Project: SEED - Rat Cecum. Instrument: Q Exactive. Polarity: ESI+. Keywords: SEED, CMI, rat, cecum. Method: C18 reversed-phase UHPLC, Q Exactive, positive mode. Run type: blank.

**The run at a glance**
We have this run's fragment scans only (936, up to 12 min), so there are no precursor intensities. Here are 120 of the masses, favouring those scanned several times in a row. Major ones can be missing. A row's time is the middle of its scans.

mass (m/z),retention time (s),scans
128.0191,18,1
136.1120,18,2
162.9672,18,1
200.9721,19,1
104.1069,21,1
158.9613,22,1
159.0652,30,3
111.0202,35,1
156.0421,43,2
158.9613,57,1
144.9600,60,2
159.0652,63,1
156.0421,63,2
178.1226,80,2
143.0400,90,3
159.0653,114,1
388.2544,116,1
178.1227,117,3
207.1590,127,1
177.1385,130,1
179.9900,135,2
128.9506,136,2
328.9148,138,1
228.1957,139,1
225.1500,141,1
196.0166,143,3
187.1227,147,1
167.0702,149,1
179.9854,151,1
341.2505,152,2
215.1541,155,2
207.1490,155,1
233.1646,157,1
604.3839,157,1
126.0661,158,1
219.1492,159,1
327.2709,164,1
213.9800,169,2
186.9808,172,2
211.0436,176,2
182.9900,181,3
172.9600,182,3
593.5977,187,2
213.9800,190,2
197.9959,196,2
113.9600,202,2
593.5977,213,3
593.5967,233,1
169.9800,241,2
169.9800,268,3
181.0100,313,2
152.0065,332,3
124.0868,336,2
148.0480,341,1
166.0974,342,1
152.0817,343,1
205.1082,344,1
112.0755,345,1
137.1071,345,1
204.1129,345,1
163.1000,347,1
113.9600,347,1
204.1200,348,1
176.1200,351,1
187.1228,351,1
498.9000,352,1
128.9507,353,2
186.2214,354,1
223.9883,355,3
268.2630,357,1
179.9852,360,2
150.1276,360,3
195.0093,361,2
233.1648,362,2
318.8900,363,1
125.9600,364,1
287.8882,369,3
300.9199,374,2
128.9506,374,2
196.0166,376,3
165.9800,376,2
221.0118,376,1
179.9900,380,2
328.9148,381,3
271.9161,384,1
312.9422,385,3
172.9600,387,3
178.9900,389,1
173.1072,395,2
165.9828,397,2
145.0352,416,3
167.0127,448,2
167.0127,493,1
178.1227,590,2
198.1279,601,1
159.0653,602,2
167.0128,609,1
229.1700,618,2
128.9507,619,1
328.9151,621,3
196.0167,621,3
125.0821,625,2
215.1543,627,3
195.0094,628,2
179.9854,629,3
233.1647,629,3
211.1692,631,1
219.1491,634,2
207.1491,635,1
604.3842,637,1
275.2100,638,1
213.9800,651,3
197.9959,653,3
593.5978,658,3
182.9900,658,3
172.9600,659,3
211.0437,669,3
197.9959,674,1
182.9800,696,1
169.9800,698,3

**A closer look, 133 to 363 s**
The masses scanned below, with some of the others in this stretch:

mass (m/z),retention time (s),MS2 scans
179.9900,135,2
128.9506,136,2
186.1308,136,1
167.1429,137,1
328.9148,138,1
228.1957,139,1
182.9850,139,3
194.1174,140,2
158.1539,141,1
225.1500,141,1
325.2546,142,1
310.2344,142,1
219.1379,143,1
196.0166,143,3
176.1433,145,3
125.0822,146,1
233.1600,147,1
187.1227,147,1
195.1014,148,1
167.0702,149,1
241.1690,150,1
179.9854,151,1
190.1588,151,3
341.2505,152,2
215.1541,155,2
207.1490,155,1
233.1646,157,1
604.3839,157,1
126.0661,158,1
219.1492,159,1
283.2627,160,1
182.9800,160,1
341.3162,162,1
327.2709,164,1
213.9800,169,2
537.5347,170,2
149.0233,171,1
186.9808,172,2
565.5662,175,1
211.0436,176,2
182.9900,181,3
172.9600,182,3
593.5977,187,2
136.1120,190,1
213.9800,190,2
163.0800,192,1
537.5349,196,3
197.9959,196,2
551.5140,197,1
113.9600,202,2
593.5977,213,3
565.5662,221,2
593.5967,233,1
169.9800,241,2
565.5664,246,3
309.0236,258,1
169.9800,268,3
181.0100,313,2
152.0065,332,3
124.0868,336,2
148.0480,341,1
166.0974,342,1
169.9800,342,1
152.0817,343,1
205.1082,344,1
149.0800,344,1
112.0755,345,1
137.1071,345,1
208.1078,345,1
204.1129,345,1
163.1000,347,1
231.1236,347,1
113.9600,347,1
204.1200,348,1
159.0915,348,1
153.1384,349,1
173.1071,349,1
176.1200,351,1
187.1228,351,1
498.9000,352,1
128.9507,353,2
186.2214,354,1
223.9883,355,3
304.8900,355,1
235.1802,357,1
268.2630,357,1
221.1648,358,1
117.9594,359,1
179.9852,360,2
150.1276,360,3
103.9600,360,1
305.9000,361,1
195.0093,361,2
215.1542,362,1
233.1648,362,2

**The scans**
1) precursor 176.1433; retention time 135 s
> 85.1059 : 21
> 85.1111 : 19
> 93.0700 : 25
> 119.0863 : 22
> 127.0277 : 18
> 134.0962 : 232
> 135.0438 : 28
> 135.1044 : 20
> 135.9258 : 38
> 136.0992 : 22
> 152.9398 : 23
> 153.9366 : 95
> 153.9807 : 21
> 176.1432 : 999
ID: Composition C12H18N+; not identified further. This scan alone may not settle the call.
Annotated peaks:
93.0700 C7H9+
119.0863 C9H11+
134.0962 C9H12N+
176.1432 C12H18N+ precursor

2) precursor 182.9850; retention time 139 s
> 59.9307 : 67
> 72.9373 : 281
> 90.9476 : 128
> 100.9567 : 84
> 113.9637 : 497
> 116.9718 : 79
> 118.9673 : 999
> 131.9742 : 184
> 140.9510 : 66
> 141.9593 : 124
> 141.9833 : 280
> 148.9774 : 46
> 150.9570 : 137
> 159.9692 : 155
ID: Reads as inorganic or metal-containing ion.

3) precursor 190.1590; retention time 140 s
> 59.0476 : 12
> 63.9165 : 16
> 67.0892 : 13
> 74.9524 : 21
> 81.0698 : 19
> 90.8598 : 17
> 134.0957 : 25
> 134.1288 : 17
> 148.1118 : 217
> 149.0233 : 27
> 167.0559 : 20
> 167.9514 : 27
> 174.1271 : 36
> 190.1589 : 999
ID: Likely formula C13H19N ([M+H]+, ion C13H20N+).
Candidates for C13H19N [M+H]+, with the chance of each:
N-(2,4,6-trimethyl-3-propan-2-ylphenyl)methanimine, C=Nc1c(C)cc(C)c(C(C)C)c1C 12%
CC1CCC2C(C)(C)C2(C=CC#N)C1 4%
8-methyl-3-propan-2-yl-5,6,7,8-tetrahydroquinoline, CC(C)c1cnc2c(c1)CCCC2C 3%
not listed 81%
Annotated peaks:
81.0698 C6H9+
134.0957 C9H12N+
148.1118 C10H14N+
174.1271 C12H16N+
190.1589 C13H20N+ precursor

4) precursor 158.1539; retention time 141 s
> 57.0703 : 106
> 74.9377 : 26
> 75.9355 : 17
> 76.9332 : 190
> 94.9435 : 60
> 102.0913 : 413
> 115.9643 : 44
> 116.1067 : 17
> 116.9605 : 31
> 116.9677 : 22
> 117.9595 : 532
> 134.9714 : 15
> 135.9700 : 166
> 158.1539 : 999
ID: Ion formula probably C9H20NO+.

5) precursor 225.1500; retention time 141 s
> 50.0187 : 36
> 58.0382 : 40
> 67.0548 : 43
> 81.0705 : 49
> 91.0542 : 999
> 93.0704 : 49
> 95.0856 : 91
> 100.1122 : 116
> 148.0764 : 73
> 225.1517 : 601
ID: Unassigned.

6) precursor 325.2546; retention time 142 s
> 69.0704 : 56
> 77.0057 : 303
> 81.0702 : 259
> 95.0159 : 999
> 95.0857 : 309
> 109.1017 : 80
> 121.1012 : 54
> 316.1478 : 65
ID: Not annotated.

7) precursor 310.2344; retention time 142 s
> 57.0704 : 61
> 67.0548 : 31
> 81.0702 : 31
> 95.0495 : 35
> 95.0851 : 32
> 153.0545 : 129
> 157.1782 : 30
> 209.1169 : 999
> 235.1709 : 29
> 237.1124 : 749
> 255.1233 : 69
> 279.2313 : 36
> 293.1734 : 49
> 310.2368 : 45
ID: Composition C16H33NNaO3+; not identified further. Another ion of the same compound would help confirm this. Much of the strong signal is not assigned to this ion.

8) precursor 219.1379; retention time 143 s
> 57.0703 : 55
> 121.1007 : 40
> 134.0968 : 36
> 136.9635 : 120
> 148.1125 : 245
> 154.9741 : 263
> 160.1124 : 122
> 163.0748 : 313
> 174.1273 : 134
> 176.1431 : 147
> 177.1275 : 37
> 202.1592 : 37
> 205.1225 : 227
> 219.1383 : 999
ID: Ion formula probably C14H19O2+.

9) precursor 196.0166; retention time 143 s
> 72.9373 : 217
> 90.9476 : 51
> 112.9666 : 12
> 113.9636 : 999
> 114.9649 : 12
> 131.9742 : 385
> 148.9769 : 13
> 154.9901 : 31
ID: Reads as inorganic or metal-containing ion.

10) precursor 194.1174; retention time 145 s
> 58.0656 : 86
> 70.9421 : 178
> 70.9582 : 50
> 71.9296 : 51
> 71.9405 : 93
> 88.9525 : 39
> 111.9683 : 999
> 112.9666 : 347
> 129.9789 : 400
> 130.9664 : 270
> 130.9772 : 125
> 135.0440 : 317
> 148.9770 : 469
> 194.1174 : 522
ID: Likely formula C11H16NO2 ([M]+, ion C11H16NO2+). Much of the strong signal is not assigned to this ion.

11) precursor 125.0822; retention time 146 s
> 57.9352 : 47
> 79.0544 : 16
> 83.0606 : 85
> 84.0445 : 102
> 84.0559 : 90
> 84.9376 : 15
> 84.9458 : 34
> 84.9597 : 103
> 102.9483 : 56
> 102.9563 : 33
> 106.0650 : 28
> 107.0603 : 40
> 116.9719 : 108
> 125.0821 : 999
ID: Ion formula probably C5H9N4+.

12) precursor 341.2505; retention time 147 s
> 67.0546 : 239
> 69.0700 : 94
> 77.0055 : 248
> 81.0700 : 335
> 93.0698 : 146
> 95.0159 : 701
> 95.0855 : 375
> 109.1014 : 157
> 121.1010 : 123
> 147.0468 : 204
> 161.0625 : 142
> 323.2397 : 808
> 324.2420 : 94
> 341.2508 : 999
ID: Ion formula probably C20H37O2S+. This scan alone may not settle the call.
Annotated peaks:
67.0546 C5H7+
69.0700 C5H9+
77.0055 C2H5OS+
81.0700 C6H9+
93.0698 C7H9+
95.0159 C2H7O2S+
95.0855 C7H11+
109.1014 C8H13+
121.1010 C9H13+
147.0468 C6H11O2S+
161.0625 C7H13O2S+
323.2397 C20H35OS+
341.2508 C20H37O2S+ precursor

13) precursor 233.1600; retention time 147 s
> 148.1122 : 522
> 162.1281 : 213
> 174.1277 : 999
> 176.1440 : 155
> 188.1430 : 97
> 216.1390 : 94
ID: Not annotated.

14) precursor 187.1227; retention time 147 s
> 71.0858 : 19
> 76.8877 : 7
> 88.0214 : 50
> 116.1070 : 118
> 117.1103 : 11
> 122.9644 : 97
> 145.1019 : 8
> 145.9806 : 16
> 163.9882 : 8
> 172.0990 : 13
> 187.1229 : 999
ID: No annotation.

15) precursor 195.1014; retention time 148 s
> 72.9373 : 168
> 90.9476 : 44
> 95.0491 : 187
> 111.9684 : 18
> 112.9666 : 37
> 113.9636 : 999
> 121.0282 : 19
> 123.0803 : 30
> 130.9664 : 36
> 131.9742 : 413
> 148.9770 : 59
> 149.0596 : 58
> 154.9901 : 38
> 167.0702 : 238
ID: Ion formula probably C11H15O3+. Much of the strong signal is not assigned to this ion.

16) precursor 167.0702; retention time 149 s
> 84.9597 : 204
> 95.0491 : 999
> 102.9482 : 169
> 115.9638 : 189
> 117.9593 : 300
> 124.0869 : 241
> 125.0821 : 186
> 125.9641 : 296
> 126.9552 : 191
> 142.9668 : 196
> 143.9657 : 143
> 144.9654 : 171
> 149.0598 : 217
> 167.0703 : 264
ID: [M+H]+ of C9H10O3; a weak lead is 4-ethoxybenzoic acid, CCOc1ccc(C(=O)O)cc1 or something close to it. Much of the strong signal is not assigned to this ion.

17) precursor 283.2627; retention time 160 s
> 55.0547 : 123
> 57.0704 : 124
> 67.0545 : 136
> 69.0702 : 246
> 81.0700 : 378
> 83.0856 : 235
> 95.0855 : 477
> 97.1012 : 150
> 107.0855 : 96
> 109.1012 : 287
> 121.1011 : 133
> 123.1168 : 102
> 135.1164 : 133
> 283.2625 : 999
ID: Likely formula C18H34O2 ([M+H]+, ion C18H35O2+).
Annotated peaks:
55.0547 C4H7+
57.0704 C4H9+
67.0545 C5H7+
69.0702 C5H9+
81.0700 C6H9+
83.0856 C6H11+
95.0855 C7H11+
97.1012 C7H13+
107.0855 C8H11+
109.1012 C8H13+
121.1011 C9H13+
123.1168 C9H15+
135.1164 C10H15+
283.2625 C18H35O2+ precursor

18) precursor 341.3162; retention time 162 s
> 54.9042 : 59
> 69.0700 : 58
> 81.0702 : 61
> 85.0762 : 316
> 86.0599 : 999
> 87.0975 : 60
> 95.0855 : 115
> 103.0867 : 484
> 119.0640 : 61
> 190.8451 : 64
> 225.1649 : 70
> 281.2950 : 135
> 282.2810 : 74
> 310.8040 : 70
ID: Likely formula C20H40N2O2 ([M+H]+, ion C20H41N2O2+).
Candidates for C20H40N2O2 [M+H]+, with the chance of each:
CCCCCCCCCCCCCCCC(=O)NCCNC(C)=O (in silico) 20%
not listed 80%
Annotated peaks:
69.0700 C5H9+
81.0702 C6H9+
85.0762 C4H9N2+
86.0599 C4H8NO+
95.0855 C7H11+
103.0867 C4H11N2O+
281.2950 C18H37N2+

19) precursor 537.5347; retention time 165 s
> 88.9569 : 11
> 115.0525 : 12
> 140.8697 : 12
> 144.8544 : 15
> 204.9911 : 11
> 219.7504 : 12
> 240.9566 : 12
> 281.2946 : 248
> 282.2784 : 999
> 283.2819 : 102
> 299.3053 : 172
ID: Likely formula C34H68N2O2 ([M+H]+, ion C34H69N2O2+). Likely class: Fatty Acyls.
Candidates for C34H68N2O2 [M+H]+, with the chance of each:
N-[2-(hexadecanoylamino)ethyl]hexadecanamide, CCCCCCCCCCCCCCCC(=O)NCCNC(=O)CCCCCCCCCCCCCCC 58%
not listed 42%
Annotated peaks:
281.2946 C18H37N2+
282.2784 C18H36NO+
299.3053 C18H39N2O+

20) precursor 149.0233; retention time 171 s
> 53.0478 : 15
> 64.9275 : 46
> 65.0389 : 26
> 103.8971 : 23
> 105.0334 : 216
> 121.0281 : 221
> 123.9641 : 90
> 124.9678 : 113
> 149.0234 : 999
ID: Ion formula probably C8H5O3+.
Annotated peaks:
65.0389 C5H5+
105.0334 C7H5O+
121.0281 C7H5O2+
149.0234 C8H5O3+ precursor

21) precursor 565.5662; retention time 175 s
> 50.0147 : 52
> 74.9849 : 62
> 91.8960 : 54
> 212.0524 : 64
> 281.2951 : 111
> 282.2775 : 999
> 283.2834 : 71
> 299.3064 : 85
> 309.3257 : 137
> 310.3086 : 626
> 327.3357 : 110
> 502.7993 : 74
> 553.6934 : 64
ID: Ion formula probably C36H73N2O2+. This spectrum alone may not be enough to confirm it.

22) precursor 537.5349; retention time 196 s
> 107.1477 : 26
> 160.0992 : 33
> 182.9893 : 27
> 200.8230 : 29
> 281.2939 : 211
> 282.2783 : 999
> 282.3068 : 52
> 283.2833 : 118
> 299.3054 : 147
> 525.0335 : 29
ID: Likely formula C34H68N2O2 ([M+H]+, ion C34H69N2O2+). Likely class: Fatty Acyls.
Candidates for C34H68N2O2 [M+H]+, with the chance of each:
N-[2-(hexadecanoylamino)ethyl]hexadecanamide, CCCCCCCCCCCCCCCC(=O)NCCNC(=O)CCCCCCCCCCCCCCC 57%
not listed 43%
Annotated peaks:
281.2939 C18H37N2+
282.2783 C18H36NO+
299.3054 C18H39N2O+

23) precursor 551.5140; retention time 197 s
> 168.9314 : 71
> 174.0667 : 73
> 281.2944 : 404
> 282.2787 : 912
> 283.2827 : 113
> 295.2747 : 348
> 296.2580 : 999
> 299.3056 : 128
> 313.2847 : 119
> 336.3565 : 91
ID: Ion formula probably C34H67N2O3+.
Annotated peaks:
281.2944 C18H37N2+
282.2787 C18H36NO+
295.2747 C18H35N2O+
296.2580 C18H34NO2+
299.3056 C18H39N2O+
313.2847 C18H37N2O2+

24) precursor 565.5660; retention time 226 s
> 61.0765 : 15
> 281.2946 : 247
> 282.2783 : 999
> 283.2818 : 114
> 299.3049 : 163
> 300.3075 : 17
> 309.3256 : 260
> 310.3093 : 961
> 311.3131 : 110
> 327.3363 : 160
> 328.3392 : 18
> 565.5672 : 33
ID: Likely formula C36H72N2O2 ([M+H]+, ion C36H73N2O2+).
Candidates for C36H72N2O2 [M+H]+, with the chance of each:
N-[2-(hexadecanoylamino)ethyl]octadecanamide, CCCCCCCCCCCCCCCCCC(=O)NCCNC(=O)CCCCCCCCCCCCCCC 56%
not listed 44%
Annotated peaks:
281.2946 C18H37N2+
282.2783 C18H36NO+
299.3049 C18H39N2O+
309.3256 C20H41N2+
310.3093 C20H40NO+
327.3363 C20H43N2O+
565.5672 C36H73N2O2+ precursor

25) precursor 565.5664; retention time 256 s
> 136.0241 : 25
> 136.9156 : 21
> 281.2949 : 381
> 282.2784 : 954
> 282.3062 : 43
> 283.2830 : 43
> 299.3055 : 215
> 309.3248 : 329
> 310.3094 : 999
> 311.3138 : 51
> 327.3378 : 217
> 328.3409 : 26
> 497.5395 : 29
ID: Likely formula C36H72N2O2 ([M+H]+, ion C36H73N2O2+). Likely class: Fatty Acyls.
Candidates for C36H72N2O2 [M+H]+, with the chance of each:
N-[2-(hexadecanoylamino)ethyl]octadecanamide, CCCCCCCCCCCCCCCCCC(=O)NCCNC(=O)CCCCCCCCCCCCCCC 56%
not listed 44%
Annotated peaks:
281.2949 C18H37N2+
282.2784 C18H36NO+
299.3055 C18H39N2O+
310.3094 C20H40NO+
327.3378 C20H43N2O+

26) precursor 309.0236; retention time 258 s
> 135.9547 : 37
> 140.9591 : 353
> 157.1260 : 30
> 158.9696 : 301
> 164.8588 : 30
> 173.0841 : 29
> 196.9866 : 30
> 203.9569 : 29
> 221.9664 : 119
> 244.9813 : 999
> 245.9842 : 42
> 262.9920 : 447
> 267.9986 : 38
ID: Reads as inorganic or metal-containing ion.

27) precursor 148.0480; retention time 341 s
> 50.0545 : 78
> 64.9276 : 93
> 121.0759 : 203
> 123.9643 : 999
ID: Ion formula probably C5H7N3NaO+.

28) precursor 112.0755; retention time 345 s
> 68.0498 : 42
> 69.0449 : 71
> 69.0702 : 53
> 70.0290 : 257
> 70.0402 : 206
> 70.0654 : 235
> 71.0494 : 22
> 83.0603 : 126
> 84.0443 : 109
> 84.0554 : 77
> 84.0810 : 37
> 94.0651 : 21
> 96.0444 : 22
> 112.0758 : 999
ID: Likely formula C6H9NO ([M+H]+, ion C6H10NO+).
Candidates for C6H9NO [M+H]+, with the chance of each:
N-Vinyl-2-pyrrolidone, C=CN1CCCC1=O 8%
2-methyl-3,5-dihydro-2H-pyridin-4-one, CC1CC(=O)CC=N1 5%
Cc1nc(C)c(C)o1 4%
4-[(E)-prop-1-enyl]azetidin-2-one, CC=CC1CC(=O)N1 3%
not listed 80%
Annotated peaks:
68.0498 C4H6N+
69.0702 C5H9+
70.0290 C3H4NO+
70.0654 C4H8N+
71.0494 C4H7O+
84.0443 C4H6NO+
84.0810 C5H10N+
94.0651 C6H8N+
96.0444 C5H6NO+
112.0758 C6H10NO+ precursor

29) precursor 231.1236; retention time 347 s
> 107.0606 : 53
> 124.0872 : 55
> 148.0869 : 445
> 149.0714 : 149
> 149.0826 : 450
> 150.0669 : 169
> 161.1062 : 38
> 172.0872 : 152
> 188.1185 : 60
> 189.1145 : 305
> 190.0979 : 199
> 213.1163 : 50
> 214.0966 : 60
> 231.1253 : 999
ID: Composition C12H15N4O+; not identified further.
Annotated peaks:
107.0606 C6H7N2+
124.0872 C6H10N3+
148.0869 C8H10N3+
149.0714 C8H9N2O+
149.0826 C7H9N4+
150.0669 C7H8N3O+
172.0872 C10H10N3+
188.1185 C11H14N3+
190.0979 C10H12N3O+
214.0966 C12H12N3O+
231.1253 C12H15N4O+ precursor

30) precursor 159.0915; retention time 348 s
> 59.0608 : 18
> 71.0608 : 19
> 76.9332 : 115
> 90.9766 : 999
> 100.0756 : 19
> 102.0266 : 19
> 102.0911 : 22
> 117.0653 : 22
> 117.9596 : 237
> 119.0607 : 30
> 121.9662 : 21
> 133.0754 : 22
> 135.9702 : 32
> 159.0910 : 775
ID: Reads as inorganic or metal-containing ion.

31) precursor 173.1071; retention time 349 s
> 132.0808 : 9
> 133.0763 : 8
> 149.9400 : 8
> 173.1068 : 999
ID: Composition C11H13N2+; not identified further.
Annotated peaks:
132.0808 C9H10N+
133.0763 C8H9N2+
173.1068 C11H13N2+ precursor

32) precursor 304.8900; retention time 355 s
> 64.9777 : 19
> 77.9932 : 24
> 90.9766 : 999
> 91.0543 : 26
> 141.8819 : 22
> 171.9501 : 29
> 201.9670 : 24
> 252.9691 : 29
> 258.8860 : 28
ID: Reads as inorganic or metal-containing ion. This scan alone may not settle the call.

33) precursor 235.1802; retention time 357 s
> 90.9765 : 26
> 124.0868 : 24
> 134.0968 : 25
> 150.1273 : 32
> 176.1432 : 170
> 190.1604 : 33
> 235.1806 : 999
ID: Composition C14H23N2O+; not identified further.
Candidates for C14H22N2O [M+H]+, with the chance of each:
CC(=O)NCCCCNCCc1ccccc1 8%
CC(=O)NCCCCCNCc1ccccc1 6%
CC(CC(N)=O)NC(C)(C)Cc1ccccc1 (in silico) 3%
not listed 83%
Annotated peaks:
134.0968 C9H12N+
150.1273 C10H16N+
176.1432 C12H18N+
235.1806 C14H23N2O+ precursor

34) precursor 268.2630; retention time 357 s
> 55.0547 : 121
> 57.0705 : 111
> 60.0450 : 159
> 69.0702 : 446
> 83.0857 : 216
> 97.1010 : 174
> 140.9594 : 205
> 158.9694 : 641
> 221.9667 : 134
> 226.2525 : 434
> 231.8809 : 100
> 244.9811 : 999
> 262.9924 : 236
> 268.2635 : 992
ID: Ion formula probably C17H34NO+.

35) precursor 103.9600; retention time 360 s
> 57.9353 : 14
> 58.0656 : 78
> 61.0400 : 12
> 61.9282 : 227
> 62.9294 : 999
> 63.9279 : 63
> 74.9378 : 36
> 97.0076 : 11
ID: Reads as inorganic or metal-containing ion.

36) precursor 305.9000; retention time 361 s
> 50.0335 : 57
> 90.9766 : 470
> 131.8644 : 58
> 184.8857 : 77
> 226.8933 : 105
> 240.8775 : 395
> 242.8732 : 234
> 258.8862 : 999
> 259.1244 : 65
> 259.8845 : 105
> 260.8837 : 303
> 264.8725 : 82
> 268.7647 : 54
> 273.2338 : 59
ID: Reads as inorganic or metal-containing ion.

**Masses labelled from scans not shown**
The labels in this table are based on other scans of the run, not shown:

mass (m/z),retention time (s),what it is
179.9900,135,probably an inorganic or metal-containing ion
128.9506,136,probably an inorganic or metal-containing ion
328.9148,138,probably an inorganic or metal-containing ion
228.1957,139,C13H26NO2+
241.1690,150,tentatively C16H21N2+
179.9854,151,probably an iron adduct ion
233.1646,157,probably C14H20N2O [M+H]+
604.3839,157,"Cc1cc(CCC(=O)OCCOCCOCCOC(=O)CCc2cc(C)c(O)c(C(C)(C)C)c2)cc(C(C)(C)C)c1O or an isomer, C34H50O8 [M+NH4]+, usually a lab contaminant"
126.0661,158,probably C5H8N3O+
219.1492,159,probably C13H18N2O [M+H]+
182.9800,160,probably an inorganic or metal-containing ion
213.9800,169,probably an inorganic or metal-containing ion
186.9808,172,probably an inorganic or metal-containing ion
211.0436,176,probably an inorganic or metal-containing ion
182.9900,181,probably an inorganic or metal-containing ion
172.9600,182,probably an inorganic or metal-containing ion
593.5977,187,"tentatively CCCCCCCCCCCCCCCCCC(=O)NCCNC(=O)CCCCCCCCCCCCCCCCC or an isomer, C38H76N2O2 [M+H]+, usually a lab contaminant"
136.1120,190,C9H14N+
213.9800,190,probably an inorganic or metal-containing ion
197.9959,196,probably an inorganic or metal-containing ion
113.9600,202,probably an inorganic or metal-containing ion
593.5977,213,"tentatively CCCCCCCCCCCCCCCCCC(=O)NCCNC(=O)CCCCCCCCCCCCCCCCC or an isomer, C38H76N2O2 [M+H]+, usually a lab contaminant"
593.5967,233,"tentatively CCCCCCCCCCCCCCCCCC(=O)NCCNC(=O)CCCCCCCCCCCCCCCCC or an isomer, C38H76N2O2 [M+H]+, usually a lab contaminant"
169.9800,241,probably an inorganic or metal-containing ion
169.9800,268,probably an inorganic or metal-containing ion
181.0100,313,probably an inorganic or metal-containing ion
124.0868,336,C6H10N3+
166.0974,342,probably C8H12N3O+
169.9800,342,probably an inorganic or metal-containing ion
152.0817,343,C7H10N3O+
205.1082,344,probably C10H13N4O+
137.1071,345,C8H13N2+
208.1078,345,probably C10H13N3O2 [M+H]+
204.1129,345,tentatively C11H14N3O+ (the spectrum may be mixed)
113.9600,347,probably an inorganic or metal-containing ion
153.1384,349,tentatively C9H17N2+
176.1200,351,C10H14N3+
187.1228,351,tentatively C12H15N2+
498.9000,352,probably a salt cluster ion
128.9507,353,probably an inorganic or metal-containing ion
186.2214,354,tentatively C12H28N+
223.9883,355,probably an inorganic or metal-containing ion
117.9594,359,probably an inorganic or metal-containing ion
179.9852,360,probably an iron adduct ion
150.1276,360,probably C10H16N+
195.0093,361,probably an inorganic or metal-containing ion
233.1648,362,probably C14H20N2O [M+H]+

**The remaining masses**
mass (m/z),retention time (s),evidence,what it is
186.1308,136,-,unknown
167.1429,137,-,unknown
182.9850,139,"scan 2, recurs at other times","probably an inorganic or metal-containing ion (perhaps background, or a peak's tail)"
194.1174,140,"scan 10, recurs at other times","probably C11H16NO2 [M]+ (the spectrum may be mixed) (perhaps background, or a peak's tail)"
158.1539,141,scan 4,tentatively C9H20NO+
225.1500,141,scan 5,unknown
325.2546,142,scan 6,unknown
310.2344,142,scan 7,probably C16H33NNaO3+ (the spectrum may be mixed)
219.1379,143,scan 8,tentatively C14H19O2+
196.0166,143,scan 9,probably an inorganic or metal-containing ion
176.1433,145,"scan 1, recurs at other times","probably C12H18N+ (perhaps background, or a peak's tail)"
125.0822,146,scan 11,tentatively C5H9N4+
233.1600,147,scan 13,unknown
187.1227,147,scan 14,unknown
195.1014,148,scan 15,tentatively C11H15O3+ (the spectrum may be mixed)
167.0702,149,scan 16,"tentatively 4-ethoxybenzoic acid or an isomer, C9H10O3 [M+H]+ (the spectrum may be mixed)"
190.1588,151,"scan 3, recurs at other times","probably C13H19N [M+H]+ (perhaps background, or a peak's tail)"
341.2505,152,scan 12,tentatively C20H37O2S+
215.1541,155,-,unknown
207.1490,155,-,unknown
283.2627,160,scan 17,probably C18H34O2 [M+H]+
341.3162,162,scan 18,probably C20H40N2O2 [M+H]+
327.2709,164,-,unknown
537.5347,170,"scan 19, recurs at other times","probably C34H68N2O2 [M+H]+ (perhaps background, or a peak's tail)"
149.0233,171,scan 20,tentatively C8H5O3+
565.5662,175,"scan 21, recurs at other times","tentatively C36H73N2O2+ (perhaps background, or a peak's tail)"
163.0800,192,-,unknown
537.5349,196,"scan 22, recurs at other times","probably C34H68N2O2 [M+H]+ (perhaps background, or a peak's tail)"
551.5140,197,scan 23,tentatively C34H67N2O3+
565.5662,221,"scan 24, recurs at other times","probably C36H72N2O2 [M+H]+ (perhaps background, or a peak's tail)"
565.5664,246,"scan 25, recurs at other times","probably C36H72N2O2 [M+H]+ (perhaps background, or a peak's tail)"
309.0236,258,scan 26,probably an inorganic or metal-containing ion
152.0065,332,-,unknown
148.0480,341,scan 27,tentatively C5H7N3NaO+
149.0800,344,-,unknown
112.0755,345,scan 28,probably C6H9NO [M+H]+
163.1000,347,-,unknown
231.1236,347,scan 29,C12H15N4O+
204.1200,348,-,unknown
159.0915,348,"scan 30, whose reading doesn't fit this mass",unknown
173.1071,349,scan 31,C11H13N2+
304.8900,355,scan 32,probably an inorganic or metal-containing ion
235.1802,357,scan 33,C14H23N2O+
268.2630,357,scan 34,tentatively C17H34NO+
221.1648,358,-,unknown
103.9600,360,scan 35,probably an inorganic or metal-containing ion
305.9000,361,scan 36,probably an inorganic or metal-containing ion
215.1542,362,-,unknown